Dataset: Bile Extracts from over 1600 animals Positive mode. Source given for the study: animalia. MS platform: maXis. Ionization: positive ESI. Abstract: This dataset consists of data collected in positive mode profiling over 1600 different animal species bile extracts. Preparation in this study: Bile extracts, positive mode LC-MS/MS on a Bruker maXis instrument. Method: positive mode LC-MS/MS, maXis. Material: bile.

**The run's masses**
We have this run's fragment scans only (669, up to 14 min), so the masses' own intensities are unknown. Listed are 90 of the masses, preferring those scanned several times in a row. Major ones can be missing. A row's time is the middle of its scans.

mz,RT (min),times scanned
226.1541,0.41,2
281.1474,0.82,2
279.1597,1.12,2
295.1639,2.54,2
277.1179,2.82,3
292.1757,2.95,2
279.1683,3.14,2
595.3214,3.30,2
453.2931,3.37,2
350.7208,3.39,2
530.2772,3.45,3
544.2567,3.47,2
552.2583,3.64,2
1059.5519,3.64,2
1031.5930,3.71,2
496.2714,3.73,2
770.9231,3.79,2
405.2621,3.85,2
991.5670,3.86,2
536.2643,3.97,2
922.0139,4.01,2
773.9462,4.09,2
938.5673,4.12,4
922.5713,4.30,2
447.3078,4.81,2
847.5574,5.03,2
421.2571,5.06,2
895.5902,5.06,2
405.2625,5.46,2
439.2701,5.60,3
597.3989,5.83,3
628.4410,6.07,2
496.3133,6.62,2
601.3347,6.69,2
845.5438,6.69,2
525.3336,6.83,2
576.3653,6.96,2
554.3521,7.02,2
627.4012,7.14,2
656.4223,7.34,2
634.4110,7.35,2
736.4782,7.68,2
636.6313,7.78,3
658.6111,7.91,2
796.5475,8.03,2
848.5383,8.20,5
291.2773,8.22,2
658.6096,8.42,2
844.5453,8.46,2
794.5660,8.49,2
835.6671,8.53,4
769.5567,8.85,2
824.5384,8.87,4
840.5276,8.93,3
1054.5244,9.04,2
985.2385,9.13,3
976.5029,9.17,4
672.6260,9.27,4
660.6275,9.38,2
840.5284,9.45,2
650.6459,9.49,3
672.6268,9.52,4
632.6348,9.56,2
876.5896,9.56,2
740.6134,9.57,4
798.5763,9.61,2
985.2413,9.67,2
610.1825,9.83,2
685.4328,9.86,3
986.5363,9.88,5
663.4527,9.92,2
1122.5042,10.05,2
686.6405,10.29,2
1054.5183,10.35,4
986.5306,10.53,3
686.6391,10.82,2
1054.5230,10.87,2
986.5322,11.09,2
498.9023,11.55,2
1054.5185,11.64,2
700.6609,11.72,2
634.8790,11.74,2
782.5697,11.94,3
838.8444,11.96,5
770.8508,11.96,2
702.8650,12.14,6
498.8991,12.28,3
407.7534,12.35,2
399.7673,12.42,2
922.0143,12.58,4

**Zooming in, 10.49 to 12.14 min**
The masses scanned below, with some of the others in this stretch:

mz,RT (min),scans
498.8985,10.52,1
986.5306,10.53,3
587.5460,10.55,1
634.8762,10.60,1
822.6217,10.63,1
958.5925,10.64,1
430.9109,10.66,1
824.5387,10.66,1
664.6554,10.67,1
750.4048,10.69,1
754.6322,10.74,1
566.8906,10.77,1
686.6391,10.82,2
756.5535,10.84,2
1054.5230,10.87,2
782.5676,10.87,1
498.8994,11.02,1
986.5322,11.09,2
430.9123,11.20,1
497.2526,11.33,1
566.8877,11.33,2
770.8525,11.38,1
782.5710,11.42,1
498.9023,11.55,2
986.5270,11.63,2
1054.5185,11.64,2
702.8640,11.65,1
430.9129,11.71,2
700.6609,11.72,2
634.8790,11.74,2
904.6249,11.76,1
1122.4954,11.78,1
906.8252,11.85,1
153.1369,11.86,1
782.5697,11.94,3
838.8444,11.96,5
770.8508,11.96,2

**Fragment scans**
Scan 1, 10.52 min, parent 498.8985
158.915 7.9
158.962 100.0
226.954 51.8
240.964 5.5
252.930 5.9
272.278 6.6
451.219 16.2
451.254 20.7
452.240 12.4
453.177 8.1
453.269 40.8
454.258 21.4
Reads as salt cluster ion. A better scan would help confirm this. Estimated probability 0.75.

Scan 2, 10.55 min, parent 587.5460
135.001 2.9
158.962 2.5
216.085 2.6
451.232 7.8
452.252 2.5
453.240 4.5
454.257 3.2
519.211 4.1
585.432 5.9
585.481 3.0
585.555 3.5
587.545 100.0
Reads as inorganic or metal-containing ion. A better scan would help confirm this. Estimated probability 0.77.

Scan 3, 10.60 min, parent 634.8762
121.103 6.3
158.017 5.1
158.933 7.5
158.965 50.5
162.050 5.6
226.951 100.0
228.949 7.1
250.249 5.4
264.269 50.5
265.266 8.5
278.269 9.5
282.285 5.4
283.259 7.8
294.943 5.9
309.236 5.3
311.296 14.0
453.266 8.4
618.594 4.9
Reads as salt cluster ion. Estimated probability 0.80.

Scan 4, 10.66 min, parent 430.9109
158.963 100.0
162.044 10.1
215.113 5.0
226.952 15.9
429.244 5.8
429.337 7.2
Reads as salt cluster ion. Estimated probability 0.89.

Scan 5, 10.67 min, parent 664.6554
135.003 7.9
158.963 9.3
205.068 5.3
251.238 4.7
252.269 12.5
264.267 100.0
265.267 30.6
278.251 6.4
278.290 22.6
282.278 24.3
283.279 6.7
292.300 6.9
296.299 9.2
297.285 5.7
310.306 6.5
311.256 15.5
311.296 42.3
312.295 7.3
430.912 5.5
Fragments are those of a ceramide. Mass fits Cer 18:1;O2/25:0, C43H85NO3, as [M+H]+.
Fragment ions:
- 251.238 = C17H31O+
- 252.269 = C17H34N+
- 264.267 = C18H34N+
- 278.251 = C18H32NO+
- 282.278 = C18H36NO+
- 292.300 = C20H38N+
- 310.306 = C20H40NO+
- 311.256 = C19H35O3+
- 311.296 = C20H39O2+

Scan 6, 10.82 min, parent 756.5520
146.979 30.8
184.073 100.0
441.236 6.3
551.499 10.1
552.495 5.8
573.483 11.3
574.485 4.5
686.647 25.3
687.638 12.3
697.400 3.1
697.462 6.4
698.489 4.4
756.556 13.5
Likely formula C42H78NO8P ([M+H]+, ion C42H79NO8P+). Estimated probability 0.74.
Fragment ions:
- 184.073 = C5H15NO4P+
- 441.236 = C23H38O6P+
- 756.556 = C42H79NO8P+ (precursor)

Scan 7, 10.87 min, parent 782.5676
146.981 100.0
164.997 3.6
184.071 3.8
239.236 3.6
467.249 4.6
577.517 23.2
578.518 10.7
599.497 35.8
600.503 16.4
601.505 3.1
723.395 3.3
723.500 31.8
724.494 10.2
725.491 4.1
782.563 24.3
The ion is C42H82NNaO8P+. Estimated probability 1.00.
Fragment ions:
- 146.981 = C2H5NaO4P+
- 467.249 = C23H41NaO6P+
- 723.500 = C39H73NaO8P+ (C3H9N lost)
- 724.494 = C38H72NNaO8P+ (C4H10 lost)
- 782.563 = C42H82NNaO8P+ (precursor)

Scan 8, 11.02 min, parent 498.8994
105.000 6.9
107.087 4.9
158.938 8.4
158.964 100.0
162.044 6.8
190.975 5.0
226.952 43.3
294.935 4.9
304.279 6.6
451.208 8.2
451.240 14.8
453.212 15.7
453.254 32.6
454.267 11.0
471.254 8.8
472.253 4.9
Reads as salt cluster ion. Estimated probability 0.80.

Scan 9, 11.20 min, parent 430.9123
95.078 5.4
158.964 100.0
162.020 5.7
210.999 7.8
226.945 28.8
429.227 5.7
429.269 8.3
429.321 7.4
Reads as salt cluster ion. Estimated probability 0.80.

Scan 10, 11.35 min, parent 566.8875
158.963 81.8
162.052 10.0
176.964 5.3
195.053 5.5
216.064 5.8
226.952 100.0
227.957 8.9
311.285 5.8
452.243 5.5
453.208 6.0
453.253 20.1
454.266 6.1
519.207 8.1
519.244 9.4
Reads as salt cluster ion. Estimated probability 0.86.

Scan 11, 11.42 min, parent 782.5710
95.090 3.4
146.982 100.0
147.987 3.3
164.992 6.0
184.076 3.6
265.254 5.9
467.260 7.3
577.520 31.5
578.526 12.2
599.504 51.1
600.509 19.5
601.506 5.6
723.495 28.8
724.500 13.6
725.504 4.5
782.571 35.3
The ion is C42H82NNaO8P+. Estimated probability 1.00.
Fragment ions:
- 164.992 = C2H7NaO5P+
- 265.254 = C18H33O+
- 723.495 = C39H73NaO8P+ (C3H9N lost)
- 782.571 = C42H82NNaO8P+ (precursor)

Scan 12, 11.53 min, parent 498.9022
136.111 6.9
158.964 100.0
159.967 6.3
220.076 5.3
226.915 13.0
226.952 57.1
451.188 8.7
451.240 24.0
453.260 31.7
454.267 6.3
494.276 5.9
Reads as salt cluster ion. A better scan would help confirm this. Estimated probability 0.70.

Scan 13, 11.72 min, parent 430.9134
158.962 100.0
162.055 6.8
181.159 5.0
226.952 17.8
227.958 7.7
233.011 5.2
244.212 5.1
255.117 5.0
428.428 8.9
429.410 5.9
Reads as salt cluster ion. Estimated probability 0.95.

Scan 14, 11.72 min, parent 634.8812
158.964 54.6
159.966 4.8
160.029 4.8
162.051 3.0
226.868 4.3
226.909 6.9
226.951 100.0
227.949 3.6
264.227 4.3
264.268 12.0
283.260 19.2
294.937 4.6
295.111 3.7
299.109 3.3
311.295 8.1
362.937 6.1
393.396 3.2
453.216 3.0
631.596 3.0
Reads as salt cluster ion. Estimated probability 0.80.

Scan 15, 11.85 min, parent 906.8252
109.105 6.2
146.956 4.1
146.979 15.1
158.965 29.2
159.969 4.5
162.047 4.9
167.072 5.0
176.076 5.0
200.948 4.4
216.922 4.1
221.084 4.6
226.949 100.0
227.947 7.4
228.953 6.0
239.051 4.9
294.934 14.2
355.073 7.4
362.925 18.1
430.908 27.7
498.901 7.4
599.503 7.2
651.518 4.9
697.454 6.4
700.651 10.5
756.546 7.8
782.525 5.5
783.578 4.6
Reads as salt cluster ion. A better scan would help confirm this. Estimated probability 0.88.

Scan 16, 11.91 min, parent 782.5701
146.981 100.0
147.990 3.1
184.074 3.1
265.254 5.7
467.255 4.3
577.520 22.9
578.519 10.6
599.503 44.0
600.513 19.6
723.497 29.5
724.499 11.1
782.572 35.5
The ion is C42H82NNaO8P+. Estimated probability 1.00. Likely class: Glycerophospholipids.
Fragment ions:
- 146.981 = C2H5NaO4P+
- 265.254 = C18H33O+
- 467.255 = C23H41NaO6P+
- 723.497 = C39H73NaO8P+ (C3H9N lost)
- 782.572 = C42H82NNaO8P+ (precursor)

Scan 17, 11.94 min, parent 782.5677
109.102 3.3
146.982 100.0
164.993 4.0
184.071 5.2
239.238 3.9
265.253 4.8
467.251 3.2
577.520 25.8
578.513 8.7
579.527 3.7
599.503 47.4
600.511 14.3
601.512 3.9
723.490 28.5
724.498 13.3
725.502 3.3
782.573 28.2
The ion is C42H82NNaO8P+. Estimated probability 1.00. Likely class: Glycerophospholipids.
Fragment ions:
- 146.982 = C2H5NaO4P+
- 723.490 = C39H73NaO8P+ (C3H9N lost)
- 782.573 = C42H82NNaO8P+ (precursor)

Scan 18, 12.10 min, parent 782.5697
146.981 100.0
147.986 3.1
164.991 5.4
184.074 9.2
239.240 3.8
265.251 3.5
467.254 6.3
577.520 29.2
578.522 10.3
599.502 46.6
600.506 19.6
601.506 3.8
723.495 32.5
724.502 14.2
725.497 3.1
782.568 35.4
The ion is C42H82NNaO8P+. Estimated probability 1.00.
Fragment ions:
- 146.981 = C2H5NaO4P+
- 164.991 = C2H7NaO5P+
- 467.254 = C23H41NaO6P+
- 723.495 = C39H73NaO8P+ (C3H9N lost)
- 782.568 = C42H82NNaO8P+ (precursor)

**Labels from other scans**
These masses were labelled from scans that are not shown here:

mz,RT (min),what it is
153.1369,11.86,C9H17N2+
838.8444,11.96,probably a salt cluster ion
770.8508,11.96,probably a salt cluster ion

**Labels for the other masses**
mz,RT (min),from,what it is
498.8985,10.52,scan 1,probably a salt cluster ion
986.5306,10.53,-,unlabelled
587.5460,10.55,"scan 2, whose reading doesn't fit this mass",unlabelled
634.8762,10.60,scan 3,probably a salt cluster ion
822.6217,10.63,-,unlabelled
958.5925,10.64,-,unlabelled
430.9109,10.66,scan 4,probably a salt cluster ion
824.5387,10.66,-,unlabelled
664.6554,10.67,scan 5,"Cer 18:1;O2/25:0, C43H85NO3 [M+H]+"
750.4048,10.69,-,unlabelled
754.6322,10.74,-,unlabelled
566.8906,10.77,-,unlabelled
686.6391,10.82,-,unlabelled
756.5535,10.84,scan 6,probably C42H78NO8P [M+H]+
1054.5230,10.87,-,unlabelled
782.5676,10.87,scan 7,C42H82NNaO8P+
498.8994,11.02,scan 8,probably a salt cluster ion
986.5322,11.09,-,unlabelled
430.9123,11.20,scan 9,probably a salt cluster ion
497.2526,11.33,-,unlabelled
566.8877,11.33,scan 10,probably a salt cluster ion
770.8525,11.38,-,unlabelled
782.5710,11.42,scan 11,C42H82NNaO8P+
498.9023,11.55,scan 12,probably a salt cluster ion
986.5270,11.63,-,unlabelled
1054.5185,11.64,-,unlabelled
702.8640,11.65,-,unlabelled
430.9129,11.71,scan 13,probably a salt cluster ion
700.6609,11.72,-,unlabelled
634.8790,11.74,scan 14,probably a salt cluster ion
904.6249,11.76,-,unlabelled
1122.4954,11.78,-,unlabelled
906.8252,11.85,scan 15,probably a salt cluster ion
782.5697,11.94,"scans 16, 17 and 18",C42H82NNaO8P+